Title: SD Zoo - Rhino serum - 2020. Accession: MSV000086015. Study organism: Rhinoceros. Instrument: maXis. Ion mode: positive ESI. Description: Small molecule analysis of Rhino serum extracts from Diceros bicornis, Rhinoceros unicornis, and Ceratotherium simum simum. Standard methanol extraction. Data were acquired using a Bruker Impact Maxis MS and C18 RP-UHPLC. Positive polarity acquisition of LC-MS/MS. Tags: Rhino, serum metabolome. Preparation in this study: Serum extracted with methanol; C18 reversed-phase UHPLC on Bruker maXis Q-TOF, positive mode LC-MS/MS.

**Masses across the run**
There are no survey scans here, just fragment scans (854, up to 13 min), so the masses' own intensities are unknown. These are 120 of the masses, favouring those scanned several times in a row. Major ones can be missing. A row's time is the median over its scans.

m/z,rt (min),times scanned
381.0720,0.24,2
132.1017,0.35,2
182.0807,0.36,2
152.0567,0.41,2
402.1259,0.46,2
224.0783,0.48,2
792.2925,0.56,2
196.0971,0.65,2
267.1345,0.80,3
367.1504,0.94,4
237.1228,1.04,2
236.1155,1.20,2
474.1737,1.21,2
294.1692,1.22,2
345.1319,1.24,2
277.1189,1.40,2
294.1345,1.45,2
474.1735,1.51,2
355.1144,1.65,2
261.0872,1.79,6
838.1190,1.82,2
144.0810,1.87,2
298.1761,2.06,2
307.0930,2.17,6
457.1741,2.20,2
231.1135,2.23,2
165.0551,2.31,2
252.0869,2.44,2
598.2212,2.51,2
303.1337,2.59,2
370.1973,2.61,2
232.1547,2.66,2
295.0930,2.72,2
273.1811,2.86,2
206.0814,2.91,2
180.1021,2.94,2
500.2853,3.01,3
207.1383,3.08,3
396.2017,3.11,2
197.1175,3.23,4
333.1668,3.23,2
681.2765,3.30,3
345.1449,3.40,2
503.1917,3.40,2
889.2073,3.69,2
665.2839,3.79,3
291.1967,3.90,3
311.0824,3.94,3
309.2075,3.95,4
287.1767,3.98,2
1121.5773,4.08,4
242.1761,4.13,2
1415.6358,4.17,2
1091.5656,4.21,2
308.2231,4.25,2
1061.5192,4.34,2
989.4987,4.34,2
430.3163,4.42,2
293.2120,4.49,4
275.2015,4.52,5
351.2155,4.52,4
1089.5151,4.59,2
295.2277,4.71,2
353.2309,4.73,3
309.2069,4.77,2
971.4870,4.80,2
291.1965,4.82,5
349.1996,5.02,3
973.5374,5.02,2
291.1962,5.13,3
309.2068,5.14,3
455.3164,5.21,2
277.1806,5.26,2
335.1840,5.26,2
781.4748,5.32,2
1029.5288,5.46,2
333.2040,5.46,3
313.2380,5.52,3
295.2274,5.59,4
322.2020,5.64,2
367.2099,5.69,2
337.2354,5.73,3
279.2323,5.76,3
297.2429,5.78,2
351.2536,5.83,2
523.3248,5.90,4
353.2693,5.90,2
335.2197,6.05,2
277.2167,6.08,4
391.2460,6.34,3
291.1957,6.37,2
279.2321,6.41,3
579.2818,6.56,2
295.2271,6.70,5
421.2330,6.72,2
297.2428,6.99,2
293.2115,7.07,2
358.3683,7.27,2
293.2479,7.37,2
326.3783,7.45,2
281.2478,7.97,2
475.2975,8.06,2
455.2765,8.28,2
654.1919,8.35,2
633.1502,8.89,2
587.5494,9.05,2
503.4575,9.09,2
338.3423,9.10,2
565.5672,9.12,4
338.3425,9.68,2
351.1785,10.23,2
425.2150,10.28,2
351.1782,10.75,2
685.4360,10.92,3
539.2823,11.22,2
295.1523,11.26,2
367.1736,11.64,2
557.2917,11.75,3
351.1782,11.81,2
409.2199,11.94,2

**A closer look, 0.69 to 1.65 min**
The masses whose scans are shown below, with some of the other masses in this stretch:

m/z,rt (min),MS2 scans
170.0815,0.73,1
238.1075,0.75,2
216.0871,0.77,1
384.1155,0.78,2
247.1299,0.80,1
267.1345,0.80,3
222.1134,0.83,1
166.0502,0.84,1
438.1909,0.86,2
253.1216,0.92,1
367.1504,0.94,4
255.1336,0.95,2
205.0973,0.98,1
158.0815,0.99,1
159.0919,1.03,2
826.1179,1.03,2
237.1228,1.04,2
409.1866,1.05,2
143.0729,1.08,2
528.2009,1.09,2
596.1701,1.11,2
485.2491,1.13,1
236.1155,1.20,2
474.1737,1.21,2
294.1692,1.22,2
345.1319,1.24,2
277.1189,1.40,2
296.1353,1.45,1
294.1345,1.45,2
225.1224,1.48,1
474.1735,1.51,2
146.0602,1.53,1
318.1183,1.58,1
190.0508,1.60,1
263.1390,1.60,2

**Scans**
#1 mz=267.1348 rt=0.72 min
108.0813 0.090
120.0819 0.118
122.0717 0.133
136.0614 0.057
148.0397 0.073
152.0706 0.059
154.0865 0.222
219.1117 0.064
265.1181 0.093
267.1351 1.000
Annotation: Low-mass fragments fit 120.0819 C8H10N+, 108.0813 C7H10N+. No formula scored well. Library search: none.

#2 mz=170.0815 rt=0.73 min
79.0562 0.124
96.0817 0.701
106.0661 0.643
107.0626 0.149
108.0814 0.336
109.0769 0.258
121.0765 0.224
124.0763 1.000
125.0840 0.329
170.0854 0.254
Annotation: The ion is C8H12NO3+. May be an in-source fragment. (p = 0.99).
Assigned peaks: m/z 124.0763 C7H10NO+; m/z 108.0814 C7H10N+; m/z 106.0661 C7H8N+; m/z 96.0817 C6H10N+

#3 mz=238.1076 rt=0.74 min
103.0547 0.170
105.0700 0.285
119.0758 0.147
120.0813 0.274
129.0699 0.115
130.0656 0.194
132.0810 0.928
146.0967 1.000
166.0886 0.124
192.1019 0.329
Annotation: Likely formula C12H15NO4 ([M+H]+, ion C12H16NO4+). A better scan would help confirm this. (p = 0.90).
Chance of each structure for C12H15NO4 [M+H]+: 29% 1-carboxyethylphenylalanine, CC(NC(Cc1ccccc1)C(=O)O)C(=O)O; 71% something else
Assigned peaks: m/z 192.1019 C11H14NO2+; m/z 146.0967 C10H12N+; m/z 132.0810 C9H10N+; m/z 130.0656 C9H8N+; m/z 129.0699 C10H9+; m/z 120.0813 C8H10N+; m/z 105.0700 C8H9+; m/z 103.0547 C8H7+

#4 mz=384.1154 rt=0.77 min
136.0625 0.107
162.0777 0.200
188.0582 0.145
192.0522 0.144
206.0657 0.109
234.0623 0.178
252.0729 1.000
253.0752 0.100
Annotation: S-N6-succinyladenosine, C14H17N5O8, [M+H]+, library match (level 2). SMILES O1C(CO)C(O)C(O)C1n1cnc2c(NC(CC(=O)O)C(=O)O)ncnc21. Belongs to Nucleosides, nucleotides, and analogues > Purine nucleosides.
Assigned peaks: m/z 188.0582 C8H6N5O+; m/z 136.0625 C5H6N5+ protonated adenine

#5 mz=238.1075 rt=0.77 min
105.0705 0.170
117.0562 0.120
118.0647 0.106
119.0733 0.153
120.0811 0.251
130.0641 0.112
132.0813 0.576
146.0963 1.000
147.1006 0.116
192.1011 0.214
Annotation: Likely formula C12H15NO4 ([M+H]+, ion C12H16NO4+). (p = 0.97).
Chance of each structure for C12H15NO4 [M+H]+: 32% 1-carboxyethylphenylalanine, CC(NC(Cc1ccccc1)C(=O)O)C(=O)O; 68% something else
Assigned peaks: m/z 146.0963 C10H12N+; m/z 132.0813 C9H10N+; m/z 120.0811 C8H10N+; m/z 119.0733 C8H9N+•; m/z 118.0647 C8H8N+; m/z 117.0562 C5H9O3+; m/z 105.0705 C8H9+

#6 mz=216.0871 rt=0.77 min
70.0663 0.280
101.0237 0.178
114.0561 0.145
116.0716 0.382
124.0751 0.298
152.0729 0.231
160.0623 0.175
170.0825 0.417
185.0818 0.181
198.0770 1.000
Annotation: Likely Succinyl-L-proline, O=C(O)CCC(=O)N1CCCC1C(=O)O (C9H13NO5, [M+H]+). (p = 0.71). Class: Carboxylic acids and derivatives.
Chance of each structure for C9H13NO5 [M+H]+: 71% Succinyl-L-proline, O=C(O)CCC(=O)N1CCCC1C(=O)O; 29% something else
Assigned peaks: m/z 198.0770 C9H12NO4+; m/z 170.0825 C8H12NO3+; m/z 116.0716 C5H10NO2+ from *N1CCCC1C(=O)O; m/z 114.0561 C5H8NO2+ from *N1CCCC1C(=O)O; m/z 101.0237 C4H5O3+ from *C(=O)CCC(=O)O; m/z 70.0663 C4H8N+ pyrrolinium (proline/pyrrolidine immonium)

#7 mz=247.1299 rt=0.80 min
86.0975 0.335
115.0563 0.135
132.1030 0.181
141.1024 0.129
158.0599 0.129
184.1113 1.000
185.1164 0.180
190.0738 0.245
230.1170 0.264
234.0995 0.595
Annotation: Low-mass fragments fit 132.1030 C6H14NO2+, 86.0975 C5H12N+. No formula scored well. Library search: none.

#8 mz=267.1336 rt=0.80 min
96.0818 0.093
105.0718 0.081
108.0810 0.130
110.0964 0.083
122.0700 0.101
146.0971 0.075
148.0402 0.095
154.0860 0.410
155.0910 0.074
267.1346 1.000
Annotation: Low-mass fragments fit 146.0971 C10H12N+, 110.0964 C7H12N+, 108.0810 C7H10N+, 96.0818 C6H10N+. Candidate ion formulas, none certain: C13H19N2O4+, score 0.31. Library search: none.

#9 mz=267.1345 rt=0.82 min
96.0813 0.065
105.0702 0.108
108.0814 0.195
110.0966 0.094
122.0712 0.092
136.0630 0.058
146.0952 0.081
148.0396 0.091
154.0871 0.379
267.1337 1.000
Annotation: Ion formula probably C13H19N2O4+. (p = 0.55).
Assigned peaks: m/z 267.1337 precursor; m/z 154.0871 C8H12NO2+; m/z 148.0396 C8H6NO2+; m/z 136.0630 C7H8N2O+•; m/z 110.0966 C7H12N+; m/z 108.0814 C7H10N+; m/z 105.0702 C8H9+; m/z 96.0813 C6H10N+

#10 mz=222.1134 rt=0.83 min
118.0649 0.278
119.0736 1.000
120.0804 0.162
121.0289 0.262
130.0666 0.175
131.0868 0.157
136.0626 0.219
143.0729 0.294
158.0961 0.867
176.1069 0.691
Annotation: Likely formula C12H15NO3 ([M+H]+, ion C12H16NO3+). (p = 0.95).
Chance of each structure for C12H15NO3 [M+H]+: 45% 2-(2-oxopropylamino)-3-phenylpropanoic acid, CC(=O)CNC(Cc1ccccc1)C(=O)O; 55% something else
Assigned peaks: m/z 176.1069 C11H14NO+; m/z 158.0961 C11H12N+; m/z 143.0729 C10H9N+•; m/z 131.0868 C10H11+; m/z 130.0666 C9H8N+; m/z 121.0289 C7H5O2+; m/z 120.0804 C8H10N+; m/z 119.0736 C8H9N+•; m/z 118.0649 C8H8N+

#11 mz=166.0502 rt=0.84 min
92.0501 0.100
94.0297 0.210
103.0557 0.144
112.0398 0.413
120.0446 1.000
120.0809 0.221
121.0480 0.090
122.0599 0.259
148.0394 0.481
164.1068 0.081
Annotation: Likely formula C8H7NO3 ([M+H]+, ion C8H8NO3+). (p = 1.00).
Chance of each structure for C8H7NO3 [M+H]+: 11% 2-Hydroxy-4H-benzo[1,4]oxazin-3-one, O=C1Nc2ccccc2OC1O; 3% O=C1CC(O)c2[nH]ccc2C1=O (in silico); 86% something else
Assigned peaks: m/z 148.0394 C8H6NO2+; m/z 122.0599 C7H8NO+; m/z 120.0446 C7H6NO+; m/z 112.0398 C5H6NO2+; m/z 94.0297 C5H4NO+; m/z 92.0501 C6H6N+

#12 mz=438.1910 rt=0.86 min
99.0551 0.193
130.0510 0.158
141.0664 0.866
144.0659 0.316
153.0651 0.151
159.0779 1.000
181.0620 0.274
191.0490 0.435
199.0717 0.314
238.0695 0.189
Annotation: Low-mass fragments fit 144.0659 C6H10NO3+, 141.0664 C6H9N2O2+, 130.0510 C5H8NO3+, 99.0551 C4H7N2O+. No formula scored well. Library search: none.

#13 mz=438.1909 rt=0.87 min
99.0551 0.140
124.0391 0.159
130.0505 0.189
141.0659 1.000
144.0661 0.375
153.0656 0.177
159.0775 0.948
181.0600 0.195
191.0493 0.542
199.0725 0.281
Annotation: Low-mass fragments fit 144.0661 C6H10NO3+, 141.0659 C6H9N2O2+, 130.0505 C5H8NO3+, 99.0551 C4H7N2O+. No formula scored well. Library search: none.

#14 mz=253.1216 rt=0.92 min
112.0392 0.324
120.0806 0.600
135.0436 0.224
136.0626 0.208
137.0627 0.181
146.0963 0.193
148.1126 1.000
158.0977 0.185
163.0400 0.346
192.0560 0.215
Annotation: Low-mass fragments fit 158.0977 C11H12N+, 148.1126 C10H14N+, 120.0806 C8H10N+. No formula scored well. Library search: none.

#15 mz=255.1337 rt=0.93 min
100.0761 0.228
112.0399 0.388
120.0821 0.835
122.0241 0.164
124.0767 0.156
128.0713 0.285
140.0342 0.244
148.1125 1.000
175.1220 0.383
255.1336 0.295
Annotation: Ion formula probably C12H19N2O4+. (p = 0.53).
Chance of each structure for C12H18N2O4 [M+H]+: 44% pyrraline, NC(CCCCn1c(C=O)ccc1CO)C(=O)O; 56% something else
Assigned peaks: m/z 255.1336 precursor; m/z 148.1125 C10H14N+; m/z 140.0342 C6H6NO3+; m/z 128.0713 C6H10NO2+; m/z 124.0767 C7H10NO+; m/z 122.0241 C6H4NO2+; m/z 120.0821 C8H10N+; m/z 112.0399 C5H6NO2+; m/z 100.0761 C5H10NO+

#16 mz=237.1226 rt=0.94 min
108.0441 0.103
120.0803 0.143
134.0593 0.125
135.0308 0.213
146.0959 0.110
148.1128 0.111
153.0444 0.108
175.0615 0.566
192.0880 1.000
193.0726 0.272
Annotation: Ion formula probably C12H17N2O3+. The call may need more than this one scan.

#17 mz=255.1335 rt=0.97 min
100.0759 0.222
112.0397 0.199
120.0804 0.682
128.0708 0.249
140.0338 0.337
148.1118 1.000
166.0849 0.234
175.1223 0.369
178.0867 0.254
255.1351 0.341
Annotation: Ion formula probably C12H19N2O4+. The call may need more than this one scan. (p = 0.76).
Assigned peaks: m/z 255.1351 precursor; m/z 178.0867 C10H12NO2+; m/z 148.1118 C10H14N+; m/z 140.0338 C6H6NO3+; m/z 128.0708 C6H10NO2+; m/z 120.0804 C8H10N+; m/z 112.0397 C5H6NO2+; m/z 100.0759 C5H10NO+

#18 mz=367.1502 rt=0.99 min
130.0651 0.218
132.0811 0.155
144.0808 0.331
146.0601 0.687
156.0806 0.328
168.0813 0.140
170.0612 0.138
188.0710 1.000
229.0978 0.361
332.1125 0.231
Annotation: C17H22N2O7, seen as [M+H]+. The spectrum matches 1-beta-D-Glucopyranosyl-L-tryptophan, NC(Cc1cn(C2OC(CO)C(O)C(O)C2O)c2ccccc12)C(=O)O (MSI level 2). Compound class: Nucleoside and nucleotide analogues.
Assigned peaks: m/z 332.1125 C17H18NO6+; m/z 229.0978 C13H13N2O2+; m/z 188.0710 C11H10NO2+; m/z 170.0612 C11H8NO+; m/z 168.0813 C12H10N+; m/z 156.0806 C11H10N+; m/z 146.0601 C9H8NO+; m/z 144.0808 C10H10N+; m/z 132.0811 C9H10N+; m/z 130.0651 C9H8N+ indolylmethyl (quinolinium)

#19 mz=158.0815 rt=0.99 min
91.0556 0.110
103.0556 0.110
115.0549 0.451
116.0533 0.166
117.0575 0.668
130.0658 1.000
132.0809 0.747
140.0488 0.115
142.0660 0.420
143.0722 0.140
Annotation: Ion formula probably C7H12NO3+. The call may need more than this one scan. Some main peaks are unassigned, so the spectrum may be mixed.

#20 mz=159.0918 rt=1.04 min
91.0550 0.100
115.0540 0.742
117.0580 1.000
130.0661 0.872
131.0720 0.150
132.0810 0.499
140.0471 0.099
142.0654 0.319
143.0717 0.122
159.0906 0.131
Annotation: Likely formula C10H10N2 ([M+H]+, ion C10H11N2+). (p = 0.94). Class: Indoles and derivatives.
Chance of each structure for C10H10N2 [M+H]+: 39% 1,2,3,4-tetrahydropyrrolo[2,3-b]indole, c1ccc2c3c([nH]c2c1)NCC3; 10% 3-(aziridin-2-yl)-1H-indole, c1ccc2c(C3CN3)c[nH]c2c1; 6% 2-(1H-indol-3-yl)ethanimine, N=CCc1c[nH]c2ccccc12; 45% something else
Assigned peaks: m/z 159.0906 precursor; m/z 142.0654 C10H8N+; m/z 132.0810 C9H10N+; m/z 130.0661 C9H8N+; m/z 117.0580 C8H7N+•; m/z 115.0540 C9H7+; m/z 91.0550 C7H7+

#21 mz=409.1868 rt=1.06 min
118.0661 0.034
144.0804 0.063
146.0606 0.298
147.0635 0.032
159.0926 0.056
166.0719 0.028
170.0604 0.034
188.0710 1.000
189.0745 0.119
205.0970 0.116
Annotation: The ion is C22H25N4O4+. (p = 0.99). Class: Indoles and derivatives.
Assigned peaks: m/z 205.0970 C11H13N2O2+; m/z 188.0710 C11H10NO2+; m/z 159.0926 C10H11N2+; m/z 146.0606 C9H8NO+; m/z 144.0804 C10H10N+

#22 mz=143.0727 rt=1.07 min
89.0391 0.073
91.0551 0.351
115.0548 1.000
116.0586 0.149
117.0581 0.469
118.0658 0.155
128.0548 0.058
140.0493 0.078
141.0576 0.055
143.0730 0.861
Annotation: Low-mass fragments fit 115.0548 C9H7+, 91.0551 C7H7+, 89.0391 C7H5+. No formula scored well. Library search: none.

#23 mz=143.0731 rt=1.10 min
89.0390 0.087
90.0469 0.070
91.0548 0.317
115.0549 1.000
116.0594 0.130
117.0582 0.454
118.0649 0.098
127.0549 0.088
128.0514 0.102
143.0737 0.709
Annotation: Low-mass fragments fit 127.0549 C10H7+, 115.0549 C9H7+, 89.0390 C7H5+. No formula scored well. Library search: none.

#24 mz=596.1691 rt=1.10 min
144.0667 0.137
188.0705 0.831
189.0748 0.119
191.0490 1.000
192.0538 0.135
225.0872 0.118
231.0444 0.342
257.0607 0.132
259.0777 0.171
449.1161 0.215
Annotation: Low-mass fragments fit 144.0667 C6H10NO3+. No formula scored well. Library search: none.

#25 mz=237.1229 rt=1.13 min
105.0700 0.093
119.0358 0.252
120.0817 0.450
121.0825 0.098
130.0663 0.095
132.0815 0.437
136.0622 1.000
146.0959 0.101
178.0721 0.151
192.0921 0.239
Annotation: Ion formula probably C12H17N2O3+.

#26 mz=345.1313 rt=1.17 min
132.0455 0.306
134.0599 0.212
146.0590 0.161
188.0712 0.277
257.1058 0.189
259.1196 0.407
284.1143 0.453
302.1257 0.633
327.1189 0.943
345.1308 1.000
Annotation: Neutral losses: HNCO to 302.1257. Candidate ion formulas, none certain: C14H21N2O8+, score 0.18. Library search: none.

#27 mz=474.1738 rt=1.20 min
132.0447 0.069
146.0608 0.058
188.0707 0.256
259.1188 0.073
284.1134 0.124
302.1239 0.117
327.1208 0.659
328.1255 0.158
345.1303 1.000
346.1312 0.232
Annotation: Likely Folinic acid, Nc1nc(=O)c2c([nH]1)NCC(CNc1ccc(C(=O)NC(CCC(=O)O)C(=O)O)cc1)N2C=O (C20H23N7O7, [M+H]+). (p = 0.73). Class: Carboxylic acids and derivatives.
Chance of each structure for C20H23N7O7 [M+H]+: 73% Folinic acid, Nc1nc(=O)c2c([nH]1)NCC(CNc1ccc(C(=O)NC(CCC(=O)O)C(=O)O)cc1)N2C=O; 5% CN1C(=O)c2nc(N)nc(=O)n2CC1CNc1ccc(C(=O)NC(CCC(=O)O)C(=O)O)cc1; 3% 10-Formyltetrahydrofolate, Nc1nc2c(c(=O)[nH]1)NC(CN(C=O)c1ccc(C(=O)NC(CCC(=O)O)C(=O)O)cc1)CN2; 19% something else
Assigned peaks: m/z 345.1303 C15H17N6O4+; m/z 188.0707 C11H10NO2+; m/z 146.0608 C9H8NO+; m/z 132.0447 C8H6NO+

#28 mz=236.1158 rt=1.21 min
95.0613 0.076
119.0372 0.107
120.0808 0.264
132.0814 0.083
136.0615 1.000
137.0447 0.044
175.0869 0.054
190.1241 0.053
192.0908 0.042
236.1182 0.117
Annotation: Likely formula C10H13N5O2 ([M+H]+, ion C10H14N5O2+). (p = 0.79). Class: Imidazopyrimidines.
Chance of each structure for C10H13N5O2 [M+H]+: 9% 2',3'-Dideoxyadenosine, Nc1ncnc2c1ncn2C1CCC(CO)O1; 4% 2',5'-Dideoxyadenosine, CC1OC(n2cnc3c(N)ncnc32)CC1O; 87% something else
Assigned peaks: m/z 136.0615 C5H6N5+; m/z 120.0808 C8H10N+; m/z 119.0372 C7H5NO+•; m/z 95.0613 C5H7N2+

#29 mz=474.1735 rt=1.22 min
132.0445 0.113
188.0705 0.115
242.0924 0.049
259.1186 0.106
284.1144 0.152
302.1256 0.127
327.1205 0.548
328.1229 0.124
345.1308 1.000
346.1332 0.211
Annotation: Likely Folinic acid, Nc1nc(=O)c2c([nH]1)NCC(CNc1ccc(C(=O)NC(CCC(=O)O)C(=O)O)cc1)N2C=O (C20H23N7O7, [M+H]+). (p = 0.74). Class: Carboxylic acids and derivatives.
Chance of each structure for C20H23N7O7 [M+H]+: 74% Folinic acid, Nc1nc(=O)c2c([nH]1)NCC(CNc1ccc(C(=O)NC(CCC(=O)O)C(=O)O)cc1)N2C=O; 5% CN1C(=O)c2nc(N)nc(=O)n2CC1CNc1ccc(C(=O)NC(CCC(=O)O)C(=O)O)cc1; 3% 10-Formyltetrahydrofolate, Nc1nc2c(c(=O)[nH]1)NC(CN(C=O)c1ccc(C(=O)NC(CCC(=O)O)C(=O)O)cc1)CN2; 18% something else
Assigned peaks: m/z 345.1308 C15H17N6O4+; m/z 188.0705 C11H10NO2+; m/z 132.0445 C8H6NO+

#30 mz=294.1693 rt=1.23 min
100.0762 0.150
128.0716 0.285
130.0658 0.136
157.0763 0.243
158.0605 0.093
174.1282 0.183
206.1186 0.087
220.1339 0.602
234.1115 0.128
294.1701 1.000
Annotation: Low-mass fragments fit 174.1282 C12H16N+, 157.0763 C10H9N2+, 130.0658 C9H8N+, 128.0716 C6H10NO2+. No formula scored well. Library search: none.

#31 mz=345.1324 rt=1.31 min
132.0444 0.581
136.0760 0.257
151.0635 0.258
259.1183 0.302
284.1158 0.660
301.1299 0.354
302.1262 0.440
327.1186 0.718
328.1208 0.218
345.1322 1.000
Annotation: Neutral losses: HNCO to 302.1262. No formula scored well. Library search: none.

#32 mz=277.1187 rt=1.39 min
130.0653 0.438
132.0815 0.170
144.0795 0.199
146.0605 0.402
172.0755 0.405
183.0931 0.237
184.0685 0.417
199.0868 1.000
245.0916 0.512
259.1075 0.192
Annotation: Likely formula C14H16N2O4 ([M+H]+, ion C14H17N2O4+). (p = 0.96).
Assigned peaks: m/z 259.1075 C14H15N2O3+; m/z 245.0916 C13H13N2O3+; m/z 199.0868 C12H11N2O+; m/z 183.0931 C12H11N2+; m/z 172.0755 C11H10NO+; m/z 146.0605 C9H8NO+; m/z 132.0815 C9H10N+; m/z 130.0653 C9H8N+

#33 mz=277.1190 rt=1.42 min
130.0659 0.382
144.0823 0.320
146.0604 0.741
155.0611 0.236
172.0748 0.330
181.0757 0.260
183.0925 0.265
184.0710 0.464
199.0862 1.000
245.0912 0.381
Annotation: Low-mass fragments fit 144.0823 C10H10N+, 130.0659 C9H8N+. No formula scored well. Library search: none.

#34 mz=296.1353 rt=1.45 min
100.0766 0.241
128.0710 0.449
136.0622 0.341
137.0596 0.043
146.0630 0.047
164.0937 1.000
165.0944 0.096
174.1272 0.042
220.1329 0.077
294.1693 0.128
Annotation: Tentatively n6-ethyladenosine, CCNc1ncnc2c1ncn2C1OC(CO)C(O)C1O or a related isomer (C12H17N5O4, [M+H]+). (p = 0.58). Class: Purine nucleosides.
Chance of each structure for C12H17N5O4 [M+H]+: 23% n6-ethyladenosine, CCNc1ncnc2c1ncn2C1OC(CO)C(O)C1O; 7% N6,N6-Dimethyladenosine, CN(C)c1ncnc2c1ncn2C1OC(CO)C(O)C1O; 70% something else
Assigned peaks: m/z 164.0937 C7H10N5+; m/z 137.0596 C8H9O2+; m/z 136.0622 C5H6N5+; m/z 128.0710 C6H10NO2+; m/z 100.0766 C5H10NO+

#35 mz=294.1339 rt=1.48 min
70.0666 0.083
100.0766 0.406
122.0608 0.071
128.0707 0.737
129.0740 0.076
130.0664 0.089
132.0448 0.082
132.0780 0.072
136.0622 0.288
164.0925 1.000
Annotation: Candidate ion formulas, none certain: C15H20NO5+, score 0.69. If C15H20NO5+: assigned ions: 164.0925 C6H14NO4+, 132.0448 C8H6NO+, 130.0664 C9H8N+, 128.0707 C6H10NO2+, 122.0608 C7H8NO+, 100.0766 C5H10NO+. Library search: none.

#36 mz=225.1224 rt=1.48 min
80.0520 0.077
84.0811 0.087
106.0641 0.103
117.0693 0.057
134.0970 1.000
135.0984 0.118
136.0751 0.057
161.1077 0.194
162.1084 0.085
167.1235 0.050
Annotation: Neutral losses: CH2O2 + H2O to 161.1077. Low-mass fragments fit 161.1077 C10H13N2+, 134.0970 C9H12N+, 84.0811 C5H10N+. Candidate ion formulas, none certain: C11H17N2O3+, score 0.09. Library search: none.

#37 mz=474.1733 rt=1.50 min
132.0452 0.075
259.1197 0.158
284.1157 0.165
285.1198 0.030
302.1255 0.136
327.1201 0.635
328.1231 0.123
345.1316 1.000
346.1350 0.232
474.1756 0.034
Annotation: Likely Folinic acid, Nc1nc(=O)c2c([nH]1)NCC(CNc1ccc(C(=O)NC(CCC(=O)O)C(=O)O)cc1)N2C=O (C20H23N7O7, [M+H]+). (p = 0.75). Class: Carboxylic acids and derivatives.
Chance of each structure for C20H23N7O7 [M+H]+: 75% Folinic acid, Nc1nc(=O)c2c([nH]1)NCC(CNc1ccc(C(=O)NC(CCC(=O)O)C(=O)O)cc1)N2C=O; 5% CN1C(=O)c2nc(N)nc(=O)n2CC1CNc1ccc(C(=O)NC(CCC(=O)O)C(=O)O)cc1; 3% 10-Formyltetrahydrofolate, Nc1nc2c(c(=O)[nH]1)NC(CN(C=O)c1ccc(C(=O)NC(CCC(=O)O)C(=O)O)cc1)CN2; 17% something else
Assigned peaks: m/z 474.1756 precursor; m/z 345.1316 C15H17N6O4+; m/z 132.0452 C8H6NO+

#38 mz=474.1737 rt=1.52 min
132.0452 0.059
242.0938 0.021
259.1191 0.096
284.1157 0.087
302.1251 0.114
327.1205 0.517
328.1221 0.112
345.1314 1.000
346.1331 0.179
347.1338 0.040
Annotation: Likely Folinic acid, Nc1nc(=O)c2c([nH]1)NCC(CNc1ccc(C(=O)NC(CCC(=O)O)C(=O)O)cc1)N2C=O (C20H23N7O7, [M+H]+). (p = 0.75). Class: Carboxylic acids and derivatives.
Chance of each structure for C20H23N7O7 [M+H]+: 75% Folinic acid, Nc1nc(=O)c2c([nH]1)NCC(CNc1ccc(C(=O)NC(CCC(=O)O)C(=O)O)cc1)N2C=O; 5% CN1C(=O)c2nc(N)nc(=O)n2CC1CNc1ccc(C(=O)NC(CCC(=O)O)C(=O)O)cc1; 3% 10-Formyltetrahydrofolate, Nc1nc2c(c(=O)[nH]1)NC(CN(C=O)c1ccc(C(=O)NC(CCC(=O)O)C(=O)O)cc1)CN2; 17% something else
Assigned peaks: m/z 345.1314 C15H17N6O4+; m/z 132.0452 C8H6NO+

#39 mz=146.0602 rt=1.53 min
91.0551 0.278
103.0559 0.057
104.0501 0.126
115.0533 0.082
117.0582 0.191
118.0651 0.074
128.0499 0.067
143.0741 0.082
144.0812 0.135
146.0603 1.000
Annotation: The ion is C9H8NO+. (p = 1.00). Class: Indoles and derivatives. May be an in-source fragment.
Assigned peaks: m/z 146.0603 precursor; m/z 128.0499 C9H6N+; m/z 118.0651 C8H8N+; m/z 117.0582 C8H7N+•; m/z 104.0501 C7H6N+; m/z 91.0551 C7H7+

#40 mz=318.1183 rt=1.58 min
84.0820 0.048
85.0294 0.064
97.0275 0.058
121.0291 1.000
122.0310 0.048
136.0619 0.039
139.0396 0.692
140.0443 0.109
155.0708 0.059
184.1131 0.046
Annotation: Tentatively Benzoic acid + 1O, O-Hex, O=C(O)c1ccc(OC2OC(CO)C(O)C(O)C2O)cc1 or a related isomer (C13H16O8, [M+NH4]+). (p = 0.59). Class: Organooxygen compounds.
Chance of each structure for C13H16O8 [M+NH4]+: 14% Benzoic acid + 1O, O-Hex, O=C(O)c1ccc(OC2OC(CO)C(O)C(O)C2O)cc1; 4% glucosyl salicylate, O=C(OC1OC(CO)C(O)C(O)C1O)c1ccccc1O; 4% 1-(4-Hydroxybenzoyl)glucose, O=C(OC1OC(CO)C(O)C(O)C1O)c1ccc(O)cc1; 78% something else
Assigned peaks: m/z 155.0708 C8H11O3+; m/z 139.0396 C7H7O3+; m/z 121.0291 C7H5O2+; m/z 85.0294 C4H5O2+

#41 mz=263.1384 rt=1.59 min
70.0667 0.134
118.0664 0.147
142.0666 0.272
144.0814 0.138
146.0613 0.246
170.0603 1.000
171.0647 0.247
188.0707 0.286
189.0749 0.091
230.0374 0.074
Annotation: Tentatively 2-(2-hydroxypropylamino)-3-(1H-indol-3-yl)propanoic acid, CC(O)CNC(Cc1c[nH]c2ccccc12)C(=O)O or a related isomer (C14H18N2O3, [M+H]+). (p = 0.53).
Assigned peaks: m/z 188.0707 C11H10NO2+; m/z 170.0603 C11H8NO+; m/z 146.0613 C9H8NO+; m/z 144.0814 C10H10N+; m/z 142.0666 C10H8N+; m/z 118.0664 C8H8N+

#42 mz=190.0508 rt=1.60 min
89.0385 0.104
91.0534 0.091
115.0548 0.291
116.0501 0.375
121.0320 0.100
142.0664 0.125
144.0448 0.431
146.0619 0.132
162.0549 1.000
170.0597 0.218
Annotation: Likely Kynurenic acid, O=C(O)c1cc(=O)c2ccccc2[nH]1 (C10H7NO3, [M+H]+). (p = 0.82). Class: Quinolines and derivatives.
Chance of each structure for C10H7NO3 [M+H]+: 82% Kynurenic acid, O=C(O)c1cc(=O)c2ccccc2[nH]1; 18% something else
Assigned peaks: m/z 162.0549 C9H8NO2+; m/z 144.0448 C9H6NO+; m/z 116.0501 C8H6N+; m/z 115.0548 C9H7+; m/z 89.0385 C7H5+

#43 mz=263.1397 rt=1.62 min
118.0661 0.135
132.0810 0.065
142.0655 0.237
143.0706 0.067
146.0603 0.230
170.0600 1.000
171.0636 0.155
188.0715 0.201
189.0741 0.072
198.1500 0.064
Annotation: Tentatively 2-(2-hydroxypropylamino)-3-(1H-indol-3-yl)propanoic acid, CC(O)CNC(Cc1c[nH]c2ccccc12)C(=O)O or a related isomer (C14H18N2O3, [M+H]+). (p = 0.54).
Assigned peaks: m/z 188.0715 C11H10NO2+; m/z 170.0600 C11H8NO+; m/z 146.0603 C9H8NO+; m/z 142.0655 C10H8N+; m/z 132.0810 C9H10N+; m/z 118.0661 C8H8N+

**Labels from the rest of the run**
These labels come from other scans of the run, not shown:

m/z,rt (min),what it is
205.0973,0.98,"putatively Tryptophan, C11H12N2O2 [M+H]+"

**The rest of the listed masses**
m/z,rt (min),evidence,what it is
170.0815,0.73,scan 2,C8H12NO3+
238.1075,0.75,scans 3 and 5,probably C12H15NO4 [M+H]+
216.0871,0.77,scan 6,"likely Succinyl-L-proline, C9H13NO5 [M+H]+"
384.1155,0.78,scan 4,"putatively S-N6-succinyladenosine, C14H17N5O8 [M+H]+"
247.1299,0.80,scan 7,unassigned
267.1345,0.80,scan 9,tentatively C13H19N2O4+
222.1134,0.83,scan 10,probably C12H15NO3 [M+H]+
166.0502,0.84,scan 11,probably C8H7NO3 [M+H]+
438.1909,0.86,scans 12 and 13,unassigned
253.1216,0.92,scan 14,unassigned
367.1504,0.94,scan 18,"putatively 1-beta-D-Glucopyranosyl-L-tryptophan, C17H22N2O7 [M+H]+"
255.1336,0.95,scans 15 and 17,tentatively C12H19N2O4+
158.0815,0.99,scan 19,tentatively C7H12NO3+ (the spectrum may be mixed)
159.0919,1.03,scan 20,probably C10H10N2 [M+H]+
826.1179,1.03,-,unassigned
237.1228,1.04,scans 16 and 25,tentatively C12H17N2O3+
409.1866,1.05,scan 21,C22H25N4O4+
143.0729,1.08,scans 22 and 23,unassigned
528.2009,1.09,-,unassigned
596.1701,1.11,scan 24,unassigned
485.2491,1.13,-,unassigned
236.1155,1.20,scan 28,probably C10H13N5O2 [M+H]+
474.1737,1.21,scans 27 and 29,"likely Folinic acid, C20H23N7O7 [M+H]+"
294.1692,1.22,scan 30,unassigned
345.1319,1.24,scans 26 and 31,unassigned
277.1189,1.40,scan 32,probably C14H16N2O4 [M+H]+
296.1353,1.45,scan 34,"tentatively n6-ethyladenosine or an isomer, C12H17N5O4 [M+H]+"
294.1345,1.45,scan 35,unassigned
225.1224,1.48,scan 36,unassigned
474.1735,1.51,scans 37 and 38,"likely Folinic acid, C20H23N7O7 [M+H]+"
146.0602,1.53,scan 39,C9H8NO+
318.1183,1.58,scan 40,"tentatively Benzoic acid + 1O, O-Hex or an isomer, C13H16O8 [M+NH4]+"
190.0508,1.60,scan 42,"likely Kynurenic acid, C10H7NO3 [M+H]+"
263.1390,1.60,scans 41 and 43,"tentatively 2-(2-hydroxypropylamino)-3-(1H-indol-3-yl)propanoic acid or an isomer, C14H18N2O3 [M+H]+"